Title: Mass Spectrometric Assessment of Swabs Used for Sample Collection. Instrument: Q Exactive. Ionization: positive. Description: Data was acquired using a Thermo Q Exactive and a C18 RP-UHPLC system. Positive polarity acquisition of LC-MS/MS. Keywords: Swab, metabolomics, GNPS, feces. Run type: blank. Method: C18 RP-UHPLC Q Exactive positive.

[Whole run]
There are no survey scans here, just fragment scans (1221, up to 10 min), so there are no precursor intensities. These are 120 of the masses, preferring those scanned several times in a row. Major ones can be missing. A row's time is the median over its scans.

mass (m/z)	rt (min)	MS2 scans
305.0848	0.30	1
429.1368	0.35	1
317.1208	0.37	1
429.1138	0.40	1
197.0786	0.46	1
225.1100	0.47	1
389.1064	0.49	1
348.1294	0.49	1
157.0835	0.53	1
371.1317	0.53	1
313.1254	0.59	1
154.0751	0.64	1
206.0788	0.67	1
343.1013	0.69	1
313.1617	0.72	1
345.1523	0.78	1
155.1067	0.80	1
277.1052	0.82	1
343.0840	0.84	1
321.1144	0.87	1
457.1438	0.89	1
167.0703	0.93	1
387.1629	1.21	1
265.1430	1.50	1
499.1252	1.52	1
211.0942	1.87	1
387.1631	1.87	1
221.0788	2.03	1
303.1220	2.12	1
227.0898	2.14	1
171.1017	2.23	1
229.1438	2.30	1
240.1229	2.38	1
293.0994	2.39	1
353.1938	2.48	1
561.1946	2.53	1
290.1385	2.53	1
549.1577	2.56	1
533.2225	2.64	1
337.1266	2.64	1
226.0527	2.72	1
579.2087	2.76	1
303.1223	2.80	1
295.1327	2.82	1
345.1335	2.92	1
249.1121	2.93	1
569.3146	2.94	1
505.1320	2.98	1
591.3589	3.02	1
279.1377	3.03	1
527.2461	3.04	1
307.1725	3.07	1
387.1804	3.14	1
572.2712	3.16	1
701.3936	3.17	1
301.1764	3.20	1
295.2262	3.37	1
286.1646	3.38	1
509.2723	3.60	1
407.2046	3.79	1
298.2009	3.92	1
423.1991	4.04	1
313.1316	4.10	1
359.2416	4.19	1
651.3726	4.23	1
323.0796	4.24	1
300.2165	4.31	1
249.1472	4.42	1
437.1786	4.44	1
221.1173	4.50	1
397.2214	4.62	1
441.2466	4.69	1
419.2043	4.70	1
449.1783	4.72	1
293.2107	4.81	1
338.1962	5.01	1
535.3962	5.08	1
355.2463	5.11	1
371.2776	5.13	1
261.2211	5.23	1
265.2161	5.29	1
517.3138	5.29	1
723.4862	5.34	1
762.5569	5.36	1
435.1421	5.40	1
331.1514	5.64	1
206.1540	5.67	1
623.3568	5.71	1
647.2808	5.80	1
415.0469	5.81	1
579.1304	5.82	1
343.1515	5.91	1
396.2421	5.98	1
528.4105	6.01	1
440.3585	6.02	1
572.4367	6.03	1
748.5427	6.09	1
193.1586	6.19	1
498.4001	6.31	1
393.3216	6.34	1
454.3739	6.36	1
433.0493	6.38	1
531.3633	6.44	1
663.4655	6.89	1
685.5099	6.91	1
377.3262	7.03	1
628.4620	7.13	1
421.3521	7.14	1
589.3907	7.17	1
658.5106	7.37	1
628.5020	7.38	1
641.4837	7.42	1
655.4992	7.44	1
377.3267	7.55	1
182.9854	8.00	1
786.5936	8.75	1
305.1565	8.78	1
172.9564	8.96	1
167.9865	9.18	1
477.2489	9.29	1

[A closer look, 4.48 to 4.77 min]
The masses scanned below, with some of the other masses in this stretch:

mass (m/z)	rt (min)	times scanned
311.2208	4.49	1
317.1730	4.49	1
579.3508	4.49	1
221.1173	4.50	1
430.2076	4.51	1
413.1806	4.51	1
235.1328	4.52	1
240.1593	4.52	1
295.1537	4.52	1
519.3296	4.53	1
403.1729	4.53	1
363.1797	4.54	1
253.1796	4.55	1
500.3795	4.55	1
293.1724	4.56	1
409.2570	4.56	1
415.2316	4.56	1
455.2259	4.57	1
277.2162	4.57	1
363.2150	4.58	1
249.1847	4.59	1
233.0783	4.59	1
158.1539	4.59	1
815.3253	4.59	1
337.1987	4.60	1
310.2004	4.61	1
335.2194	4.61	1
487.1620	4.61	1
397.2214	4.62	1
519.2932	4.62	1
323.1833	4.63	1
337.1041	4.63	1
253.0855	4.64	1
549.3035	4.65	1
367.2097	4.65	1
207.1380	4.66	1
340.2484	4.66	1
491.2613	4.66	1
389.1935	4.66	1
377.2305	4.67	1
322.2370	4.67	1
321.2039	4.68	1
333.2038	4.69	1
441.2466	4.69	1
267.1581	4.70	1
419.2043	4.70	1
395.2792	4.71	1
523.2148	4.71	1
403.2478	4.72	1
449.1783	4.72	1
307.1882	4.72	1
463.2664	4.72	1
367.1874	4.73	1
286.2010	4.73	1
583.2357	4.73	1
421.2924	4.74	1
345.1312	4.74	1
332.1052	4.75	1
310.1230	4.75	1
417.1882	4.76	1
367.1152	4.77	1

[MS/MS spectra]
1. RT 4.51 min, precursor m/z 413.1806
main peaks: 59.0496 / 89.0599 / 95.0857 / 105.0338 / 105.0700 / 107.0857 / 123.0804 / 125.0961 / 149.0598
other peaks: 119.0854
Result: Likely formula C20H28O9 ([M+H]+, ion C20H29O9+). A better scan would help confirm this. (p = 0.77).
Annotated peaks:
  149.0598 C9H9O2+
  125.0961 C8H13O+
  123.0804 C8H11O+
  119.0854 C9H11+
  107.0857 C8H11+
  105.0700 C8H9+
  105.0338 C7H5O+
  95.0857 C7H11+
  89.0599 C4H9O2+
  59.0496 C3H7O+

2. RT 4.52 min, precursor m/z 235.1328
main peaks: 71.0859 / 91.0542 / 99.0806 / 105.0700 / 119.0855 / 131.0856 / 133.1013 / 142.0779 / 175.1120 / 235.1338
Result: The ion is C14H19O3+. (p = 1.00).
Annotated peaks:
  235.1338 C14H19O3+ (precursor)
  175.1120 C12H15O+ (loss of C2H4O2)
  142.0779 C11H10+•
  133.1013 C10H13+ (loss of C4H6O3)
  131.0856 C10H11+ (loss of C4H8O3)
  119.0855 C9H11+ (loss of C5H8O3)
  105.0700 C8H9+ (loss of C6H10O3)
  99.0806 C6H11O+ (loss of C8H8O2)
  91.0542 C7H7+ (loss of C7H12O3)
  71.0859 C5H11+ (loss of C9H8O3)

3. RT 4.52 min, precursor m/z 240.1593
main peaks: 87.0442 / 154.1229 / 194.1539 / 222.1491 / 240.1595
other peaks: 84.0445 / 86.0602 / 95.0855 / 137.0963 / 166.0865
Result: Likely formula C13H21NO3 ([M+H]+, ion C13H22NO3+). (p = 0.80).
Annotated peaks:
  240.1595 C13H22NO3+ (precursor)
  222.1491 C13H20NO2+ (loss of H2O)
  194.1539 C12H20NO+ (loss of CH2O2)
  166.0865 C9H12NO2+ (loss of C4H10O)
  154.1229 C9H16NO+ (loss of C4H6O2)
  137.0963 C9H13O+ (loss of C4H9NO2)
  95.0855 C7H11+ (loss of C6H11NO3)
  87.0442 C4H7O2+ (loss of C9H15NO)
  86.0602 C4H8NO+ (loss of C9H14O2)
  84.0445 C4H6NO+ (loss of C9H16O2)

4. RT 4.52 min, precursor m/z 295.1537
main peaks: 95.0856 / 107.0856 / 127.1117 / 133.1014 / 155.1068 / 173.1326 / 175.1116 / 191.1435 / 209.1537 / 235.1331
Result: Likely formula C16H22O5 ([M+H]+, ion C16H23O5+). A better scan would help confirm this. (p = 0.89).
Annotated peaks:
  235.1331 C14H19O3+ (loss of C2H4O2)
  209.1537 C13H21O2+ (loss of C3H2O3)
  191.1435 C13H19O+ (loss of C3H4O4)
  175.1116 C12H15O+ (loss of C4H8O4)
  173.1326 C13H17+ (loss of C3H6O5)
  155.1068 C9H15O2+ (loss of C7H8O3)
  133.1014 C10H13+ (loss of C6H10O5)
  127.1117 C8H15O+ (loss of C8H8O4)
  107.0856 C8H11+ (loss of C8H12O5)
  95.0856 C7H11+

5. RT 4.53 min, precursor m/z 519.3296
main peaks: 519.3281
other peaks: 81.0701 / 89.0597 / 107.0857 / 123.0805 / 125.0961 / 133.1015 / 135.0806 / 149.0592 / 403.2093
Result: Low-mass fragments fit 135.0806 C9H11O+, 133.1015 C10H13+, 125.0961 C8H13O+, 123.0805 C8H11O+, 107.0857 C8H11+, 89.0597 C4H9O2+, 81.0701 C6H9+. Candidate ion formulas, none certain: C28H48NaO7+ 0.25. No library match.

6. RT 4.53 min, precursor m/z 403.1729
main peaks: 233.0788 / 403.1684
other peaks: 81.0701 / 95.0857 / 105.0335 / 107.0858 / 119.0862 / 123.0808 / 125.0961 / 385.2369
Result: Low-mass fragments fit 123.0808 C8H11O+, 119.0862 C9H11+, 107.0858 C8H11+, 95.0857 C7H11+, 81.0701 C6H9+. Candidate ion formulas, none certain: C15H32O10P+ 0.50; C20H28NaO7+ 0.14. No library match.

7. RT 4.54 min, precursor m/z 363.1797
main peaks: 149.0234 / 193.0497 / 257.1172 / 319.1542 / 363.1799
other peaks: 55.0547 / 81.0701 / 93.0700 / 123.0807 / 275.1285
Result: The ion is C20H27O6+. (p = 0.99).
Annotated peaks:
  363.1799 C20H27O6+ (precursor)
  319.1542 C18H23O5+ (loss of C2H4O)
  275.1285 C16H19O4+ (loss of C4H8O2)
  257.1172 C16H17O3+ (loss of C4H10O3)
  193.0497 C10H9O4+ (loss of C10H18O2)
  149.0234 C8H5O3+
  123.0807 C8H11O+
  93.0700 C7H9+
  81.0701 C6H9+
  55.0547 C4H7+

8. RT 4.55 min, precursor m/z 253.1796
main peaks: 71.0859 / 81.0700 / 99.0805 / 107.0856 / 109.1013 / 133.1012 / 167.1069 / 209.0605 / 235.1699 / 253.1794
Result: The ion is C15H25O3+. (p = 1.00).
Annotated peaks:
  253.1794 C15H25O3+ (precursor)
  235.1699 C15H23O2+ (loss of H2O)
  167.1069 C10H15O2+ (loss of C5H10O)
  133.1012 C10H13+ (loss of C5H12O3)
  109.1013 C8H13+ (loss of C7H12O3)
  107.0856 C8H11+ (loss of C7H14O3)
  99.0805 C6H11O+ (loss of C9H14O2)
  81.0700 C6H9+ (loss of C9H16O3)
  71.0859 C5H11+ (loss of C10H14O3)

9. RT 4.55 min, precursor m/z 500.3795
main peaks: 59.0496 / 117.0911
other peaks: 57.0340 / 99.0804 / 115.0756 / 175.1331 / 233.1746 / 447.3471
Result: Likely PPG (8), CC(O)COC(C)COC(C)COC(C)COC(C)COC(C)COC(C)COC(C)CO (C24H50O9, [M+NH4]+). (p = 0.72). Class: Organooxygen compounds.
Annotated peaks:
  233.1746 C12H25O4+
  175.1331 C9H19O3+
  117.0911 C6H13O2+
  59.0496 C3H7O+
  57.0340 C3H5O+
Chance of each structure for C24H50O9 [M+NH4]+:
  PPG (8), CC(O)COC(C)COC(C)COC(C)COC(C)COC(C)COC(C)COC(C)CO (72%)
  CC(O)COC(C)COC(C)COC(C)COCC(C)OCC(C)OCC(C)OCC(C)O (6%)
  none of these (22%)

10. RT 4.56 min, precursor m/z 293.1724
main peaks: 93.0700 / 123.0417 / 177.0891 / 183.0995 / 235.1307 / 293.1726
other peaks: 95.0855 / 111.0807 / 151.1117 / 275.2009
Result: Likely formula C15H26O4 ([M+Na]+, ion C15H26NaO4+). A better scan would help confirm this. (p = 0.70).
Annotated peaks:
  293.1726 C15H26NaO4+ (precursor)
  235.1307 C12H20NaO3+ (loss of C3H6O)
  183.0995 C8H16NaO3+ (loss of C7H10O)
  177.0891 C9H14NaO2+ (loss of C6H12O2)
  151.1117 C10H15O+ (loss of C5H11NaO3)
  123.0417 C5H8NaO2+ (loss of C10H18O2)
  111.0807 C7H11O+ (loss of C8H15NaO3)
  95.0855 C7H11+ (loss of C8H15NaO4)
  93.0700 C7H9+

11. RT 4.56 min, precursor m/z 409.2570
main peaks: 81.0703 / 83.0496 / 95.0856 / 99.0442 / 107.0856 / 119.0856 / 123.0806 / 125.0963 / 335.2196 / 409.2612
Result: Best ion formula, uncertain: C23H37O6+. Another ion of the same compound would help confirm this. (p = 0.54).
Annotated peaks:
  409.2612 C23H37O6+ (precursor)
  125.0963 C8H13O+
  123.0806 C8H11O+
  119.0856 C9H11+
  107.0856 C8H11+
  99.0442 C5H7O2+
  95.0856 C7H11+
  83.0496 C5H7O+
  81.0703 C6H9+

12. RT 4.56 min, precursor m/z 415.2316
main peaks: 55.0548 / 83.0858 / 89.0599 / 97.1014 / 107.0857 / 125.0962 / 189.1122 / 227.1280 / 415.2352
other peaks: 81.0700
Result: The ion is C21H35O8+. (p = 0.94).
Annotated peaks:
  415.2352 C21H35O8+ (precursor)
  227.1280 C12H19O4+ (loss of C9H16O4)
  189.1122 C9H17O4+
  125.0962 C8H13O+
  107.0857 C8H11+
  97.1014 C7H13+
  89.0599 C4H9O2+
  83.0858 C6H11+
  81.0700 C6H9+
  55.0548 C4H7+

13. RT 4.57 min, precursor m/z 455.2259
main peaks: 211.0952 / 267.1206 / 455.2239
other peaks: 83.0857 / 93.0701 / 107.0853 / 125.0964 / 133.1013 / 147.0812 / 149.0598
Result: Best ion formula, uncertain: C21H36NaO9+.
Annotated peaks:
  455.2239 C21H36NaO9+ (precursor)
  267.1206 C12H20NaO5+ (loss of C9H16O4)
  211.0952 C9H16NaO4+
  149.0598 C9H9O2+
  147.0812 C10H11O+
  133.1013 C10H13+
  125.0964 C8H13O+
  107.0853 C8H11+
  93.0701 C7H9+
  83.0857 C6H11+

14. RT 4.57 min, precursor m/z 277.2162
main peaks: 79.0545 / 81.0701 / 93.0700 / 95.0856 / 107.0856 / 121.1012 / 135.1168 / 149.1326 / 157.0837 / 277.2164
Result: The ion is C18H29O2+. (p = 1.00). Class: Fatty Acyls. Possibly formed in the source.
Annotated peaks:
  277.2164 C18H29O2+ (precursor)
  149.1326 C11H17+ (loss of C7H12O2)
  135.1168 C10H15+ (loss of C8H14O2)
  121.1012 C9H13+ (loss of C9H16O2)
  107.0856 C8H11+ (loss of C10H18O2)
  95.0856 C7H11+ (loss of C11H18O2)
  93.0700 C7H9+ (loss of C11H20O2)
  81.0701 C6H9+ (loss of C12H20O2)
  79.0545 C6H7+ (loss of C12H22O2)

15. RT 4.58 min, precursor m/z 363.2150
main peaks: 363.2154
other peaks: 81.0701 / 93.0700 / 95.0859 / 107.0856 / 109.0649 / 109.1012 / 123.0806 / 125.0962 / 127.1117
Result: Best ion formula, uncertain: C21H31O5+. (p = 0.72).
Annotated peaks:
  363.2154 C21H31O5+ (precursor)
  127.1117 C8H15O+
  125.0962 C8H13O+
  123.0806 C8H11O+
  109.1012 C8H13+
  109.0649 C7H9O+
  107.0856 C8H11+
  95.0859 C7H11+
  93.0700 C7H9+
  81.0701 C6H9+

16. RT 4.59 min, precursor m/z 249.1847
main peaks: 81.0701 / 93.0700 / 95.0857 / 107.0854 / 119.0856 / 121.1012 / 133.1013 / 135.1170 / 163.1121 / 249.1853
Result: The ion is C16H25O2+. (p = 1.00).
Annotated peaks:
  249.1853 C16H25O2+ (precursor)
  163.1121 C11H15O+ (loss of C5H10O)
  135.1170 C10H15+ (loss of C6H10O2)
  133.1013 C10H13+ (loss of C6H12O2)
  121.1012 C9H13+ (loss of C7H12O2)
  119.0856 C9H11+ (loss of C7H14O2)
  107.0854 C8H11+ (loss of C8H14O2)
  95.0857 C7H11+ (loss of C9H14O2)
  93.0700 C7H9+ (loss of C9H16O2)
  81.0701 C6H9+ (loss of C10H16O2)

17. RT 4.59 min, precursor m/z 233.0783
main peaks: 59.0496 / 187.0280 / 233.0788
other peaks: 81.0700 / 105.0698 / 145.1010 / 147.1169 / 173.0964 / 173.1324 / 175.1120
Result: Likely formula C11H14O4 ([M+Na]+, ion C11H14NaO4+). (p = 0.79).
Annotated peaks:
  233.0788 C11H14NaO4+ (precursor)
  105.0698 C8H9+ (loss of C3H5NaO4)
  81.0700 C6H9+ (loss of C5H5NaO4)
  59.0496 C3H7O+ (loss of C8H7NaO3)

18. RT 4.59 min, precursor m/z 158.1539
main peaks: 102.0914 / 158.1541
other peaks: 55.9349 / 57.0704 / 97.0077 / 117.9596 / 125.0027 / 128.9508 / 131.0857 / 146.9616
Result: Likely formula C9H19NO ([M+H]+, ion C9H20NO+). (p = 0.90).
Annotated peaks:
  158.1541 C9H20NO+ (precursor)
  102.0914 C5H12NO+ (loss of C4H8)
  57.0704 C4H9+ (loss of C5H11NO)

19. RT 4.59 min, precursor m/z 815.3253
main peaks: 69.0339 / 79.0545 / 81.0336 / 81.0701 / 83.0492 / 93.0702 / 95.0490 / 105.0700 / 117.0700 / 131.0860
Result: Low-mass fragments fit 131.0860 C10H11+, 117.0700 C9H9+, 105.0700 C8H9+, 93.0702 C7H9+, 83.0492 C5H7O+, 81.0701 C6H9+, 81.0336 C5H5O+, 79.0545 C6H7+, 69.0339 C4H5O+. Formula: undetermined. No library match.

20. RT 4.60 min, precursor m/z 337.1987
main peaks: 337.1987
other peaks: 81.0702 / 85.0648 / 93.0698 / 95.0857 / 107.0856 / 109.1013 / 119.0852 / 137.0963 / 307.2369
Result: Low-mass fragments fit 137.0963 C9H13O+, 119.0852 C9H11+, 109.1013 C8H13+, 107.0856 C8H11+, 95.0857 C7H11+, 93.0698 C7H9+, 85.0648 C5H9O+, 81.0702 C6H9+. Formula: undetermined. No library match.

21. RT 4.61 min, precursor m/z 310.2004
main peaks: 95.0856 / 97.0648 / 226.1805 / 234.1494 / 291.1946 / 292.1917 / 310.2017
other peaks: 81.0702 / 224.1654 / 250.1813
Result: Level 4: C17H28NO4+.
Annotated peaks:
  310.2017 C17H28NO4+ (precursor)
  292.1917 C17H26NO3+ (loss of H2O)
  250.1813 C15H24NO2+ (loss of C2H4O2)
  234.1494 C14H20NO2+ (loss of C3H8O2)
  226.1805 C13H24NO2+ (loss of C4H4O2)
  224.1654 C13H22NO2+ (loss of C4H6O2)
  97.0648 C6H9O+
  95.0856 C7H11+
  81.0702 C6H9+

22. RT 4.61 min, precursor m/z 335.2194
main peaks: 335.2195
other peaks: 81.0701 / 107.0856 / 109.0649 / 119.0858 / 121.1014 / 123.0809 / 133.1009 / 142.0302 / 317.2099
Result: Mass differences fit H2O to 317.2099. Low-mass fragments fit 133.1009 C10H13+, 123.0809 C8H11O+, 121.1014 C9H13+, 119.0858 C9H11+, 109.0649 C7H9O+, 107.0856 C8H11+, 81.0701 C6H9+. Formula: undetermined. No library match.

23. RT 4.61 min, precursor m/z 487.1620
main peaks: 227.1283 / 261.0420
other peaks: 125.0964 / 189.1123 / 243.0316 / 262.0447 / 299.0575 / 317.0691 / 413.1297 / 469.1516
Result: Mass differences fit H2O to 469.1516. Low-mass fragments fit 125.0964 C8H13O+. Candidate ion formulas, none certain: C21H28N4NaO6S+ 0.21; C29H24N2NaO4+ 0.20. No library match.

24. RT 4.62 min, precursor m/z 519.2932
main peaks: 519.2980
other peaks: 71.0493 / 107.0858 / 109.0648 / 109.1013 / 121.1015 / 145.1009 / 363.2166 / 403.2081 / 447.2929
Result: Low-mass fragments fit 145.1009 C11H13+, 121.1015 C9H13+, 109.1013 C8H13+, 107.0858 C8H11+, 71.0493 C4H7O+. Candidate ion formulas, none certain: C27H44NaO8+ 0.20. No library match.

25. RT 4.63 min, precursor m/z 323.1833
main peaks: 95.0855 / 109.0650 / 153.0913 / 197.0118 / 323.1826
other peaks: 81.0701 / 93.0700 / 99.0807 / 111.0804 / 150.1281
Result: Low-mass fragments fit 150.1281 C10H16N+, 109.0650 C7H9O+, 99.0807 C6H11O+, 95.0855 C7H11+, 93.0700 C7H9+, 81.0701 C6H9+. Formula: undetermined. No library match.

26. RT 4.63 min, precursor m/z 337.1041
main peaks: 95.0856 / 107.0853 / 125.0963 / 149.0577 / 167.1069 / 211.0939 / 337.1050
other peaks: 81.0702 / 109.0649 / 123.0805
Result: Best ion formula, uncertain: C18H18NaO5+. (p = 0.59).
Annotated peaks:
  337.1050 C18H18NaO5+ (precursor)
  167.1069 C10H15O2+ (loss of C8H3NaO3)
  149.0577 C7H10NaO2+ (loss of C11H8O3)
  125.0963 C8H13O+
  123.0805 C8H11O+
  109.0649 C7H9O+
  107.0853 C8H11+
  95.0856 C7H11+
  81.0702 C6H9+

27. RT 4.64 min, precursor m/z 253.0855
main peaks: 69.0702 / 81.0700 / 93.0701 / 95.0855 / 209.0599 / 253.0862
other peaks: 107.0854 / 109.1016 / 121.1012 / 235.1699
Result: Likely formula C16H12O3 ([M+H]+, ion C16H13O3+).

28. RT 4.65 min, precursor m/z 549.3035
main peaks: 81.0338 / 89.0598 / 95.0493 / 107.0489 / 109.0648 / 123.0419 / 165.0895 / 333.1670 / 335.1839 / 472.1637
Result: Low-mass fragments fit 95.0493 C6H7O+, 89.0598 C4H9O2+, 81.0338 C5H5O+. Formula: undetermined. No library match.

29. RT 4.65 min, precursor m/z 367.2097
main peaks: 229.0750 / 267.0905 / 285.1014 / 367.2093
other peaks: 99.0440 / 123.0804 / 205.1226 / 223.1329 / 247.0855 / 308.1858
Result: Formula: undetermined. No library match.

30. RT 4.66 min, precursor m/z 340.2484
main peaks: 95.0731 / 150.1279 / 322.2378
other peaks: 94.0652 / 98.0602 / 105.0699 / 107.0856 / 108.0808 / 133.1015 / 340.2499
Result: Likely formula C19H33NO4 ([M+H]+, ion C19H34NO4+). (p = 0.90).
Annotated peaks:
  340.2499 C19H34NO4+ (precursor)
  322.2378 C19H32NO3+ (loss of H2O)
  150.1279 C10H16N+ (loss of C9H18O4)
  133.1015 C10H13+
  108.0808 C7H10N+
  107.0856 C8H11+
  105.0699 C8H9+
  98.0602 C5H8NO+
  94.0652 C6H8N+

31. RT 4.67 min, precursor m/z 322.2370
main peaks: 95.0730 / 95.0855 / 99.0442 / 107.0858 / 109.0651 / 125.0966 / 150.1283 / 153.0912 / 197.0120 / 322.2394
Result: The ion is C19H32NO3+. (p = 1.00).
Annotated peaks:
  322.2394 C19H32NO3+ (precursor)
  153.0912 C9H13O2+ (loss of C10H19NO)
  150.1283 C10H16N+ (loss of C9H16O3)
  125.0966 C8H13O+ (loss of C11H19NO2)
  109.0651 C7H9O+
  107.0858 C8H11+
  99.0442 C5H7O2+
  95.0855 C7H11+

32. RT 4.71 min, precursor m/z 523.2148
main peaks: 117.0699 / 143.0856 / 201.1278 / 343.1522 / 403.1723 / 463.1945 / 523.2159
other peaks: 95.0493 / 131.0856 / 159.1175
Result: Likely formula C24H36O11 ([M+Na]+, ion C24H36NaO11+). (p = 0.97).
Annotated peaks:
  523.2159 C24H36NaO11+ (precursor)
  463.1945 C22H32NaO9+ (loss of C2H4O2)
  403.1723 C20H28NaO7+ (loss of C4H8O4)
  343.1522 C18H24NaO5+ (loss of C6H12O6)
  201.1278 C14H17O+
  159.1175 C12H15+
  143.0856 C11H11+
  131.0856 C10H11+
  117.0699 C9H9+
  95.0493 C6H7O+

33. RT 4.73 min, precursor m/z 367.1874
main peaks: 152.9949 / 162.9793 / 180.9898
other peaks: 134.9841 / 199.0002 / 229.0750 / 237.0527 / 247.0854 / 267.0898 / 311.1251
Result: Likely formula C16H31O7P ([M+H]+, ion C16H32O7P+). (p = 0.93). Class: Organic phosphonic acids and derivatives.
Annotated peaks:
  237.0527 C8H14O6P+ (loss of C8H18O)
  199.0002 C4H8O7P+ (loss of C12H24)
  180.9898 C4H6O6P+ (loss of C12H26O)
  162.9793 C4H4O5P+
  152.9949 C3H6O5P+
Chance of each structure for C16H31O7P [M+H]+:
  CCCCOC(=O)CC(C(=O)O)P(=O)(OCCCC)OCCCC (in silico) (7%)
  CCCCOC(=O)CC(C(=O)OCCCC)P(=O)(OCC)OCC (in silico) (5%)
  none of these (88%)

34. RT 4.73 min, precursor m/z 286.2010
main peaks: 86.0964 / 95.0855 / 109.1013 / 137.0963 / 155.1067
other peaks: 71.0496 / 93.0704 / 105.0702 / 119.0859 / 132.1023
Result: The ion is C15H28NO4+. (p = 1.00).
Annotated peaks:
  155.1067 C9H15O2+ (loss of C6H13NO2)
  137.0963 C9H13O+ (loss of C6H15NO3)
  132.1023 C6H14NO2+ (loss of C9H14O2)
  119.0859 C9H11+
  109.1013 C8H13+ (loss of C7H15NO4)
  105.0702 C8H9+
  95.0855 C7H11+ (loss of C8H17NO4)
  93.0704 C7H9+ (loss of C8H19NO4)
  86.0964 C5H12N+
  71.0496 C4H7O+

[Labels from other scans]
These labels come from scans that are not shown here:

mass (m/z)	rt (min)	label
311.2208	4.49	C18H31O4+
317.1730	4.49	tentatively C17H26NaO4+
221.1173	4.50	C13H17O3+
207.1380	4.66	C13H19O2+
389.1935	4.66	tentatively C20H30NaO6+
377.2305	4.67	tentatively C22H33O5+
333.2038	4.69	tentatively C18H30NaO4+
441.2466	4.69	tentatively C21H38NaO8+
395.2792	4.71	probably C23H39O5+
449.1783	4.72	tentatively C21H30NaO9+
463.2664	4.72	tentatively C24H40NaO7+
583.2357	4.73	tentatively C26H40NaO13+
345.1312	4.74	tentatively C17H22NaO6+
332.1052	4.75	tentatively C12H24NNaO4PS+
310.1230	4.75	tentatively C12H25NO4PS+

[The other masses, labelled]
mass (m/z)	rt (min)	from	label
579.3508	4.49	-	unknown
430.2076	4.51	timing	probably [M+NH4]+ of the molecule that gives 413.1806 (C20H28O9)
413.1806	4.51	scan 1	probably C20H28O9 [M+H]+
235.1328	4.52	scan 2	C14H19O3+
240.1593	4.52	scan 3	probably C13H21NO3 [M+H]+
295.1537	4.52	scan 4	probably C16H22O5 [M+H]+
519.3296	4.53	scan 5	unknown
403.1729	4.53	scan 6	unknown
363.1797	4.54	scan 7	C20H27O6+
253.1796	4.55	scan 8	C15H25O3+
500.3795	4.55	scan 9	likely PPG (8), C24H50O9 [M+NH4]+, usually a lab contaminant
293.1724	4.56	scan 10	probably C15H26O4 [M+Na]+
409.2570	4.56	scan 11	tentatively C23H37O6+
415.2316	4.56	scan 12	C21H35O8+
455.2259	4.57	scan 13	tentatively C21H36NaO9+
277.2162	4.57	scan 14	C18H29O2+
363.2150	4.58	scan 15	tentatively C21H31O5+
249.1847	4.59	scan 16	C16H25O2+
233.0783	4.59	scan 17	probably C11H14O4 [M+Na]+
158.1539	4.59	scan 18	probably C9H19NO [M+H]+
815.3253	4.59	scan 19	unknown
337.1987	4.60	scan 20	unknown
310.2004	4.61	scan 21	C17H28NO4+
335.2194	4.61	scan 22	unknown
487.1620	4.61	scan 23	unknown
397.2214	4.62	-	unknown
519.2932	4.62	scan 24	unknown
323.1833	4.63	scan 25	unknown
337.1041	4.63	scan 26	tentatively C18H18NaO5+
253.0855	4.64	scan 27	probably C16H12O3 [M+H]+
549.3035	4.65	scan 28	unknown
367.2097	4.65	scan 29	unknown
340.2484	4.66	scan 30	probably C19H33NO4 [M+H]+
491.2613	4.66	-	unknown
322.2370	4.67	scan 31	C19H32NO3+
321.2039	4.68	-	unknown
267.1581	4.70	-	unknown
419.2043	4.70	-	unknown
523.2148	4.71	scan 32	probably C24H36O11 [M+Na]+
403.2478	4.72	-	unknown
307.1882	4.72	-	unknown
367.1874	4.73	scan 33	probably C16H31O7P [M+H]+
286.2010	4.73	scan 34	C15H28NO4+
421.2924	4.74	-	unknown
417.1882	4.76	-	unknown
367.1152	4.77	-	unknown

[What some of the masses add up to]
- At 4.51 min, 2 masses probably come from one molecule, C20H28O9: 413.1806 [M+H]+ and 430.2076 [M+NH4]+.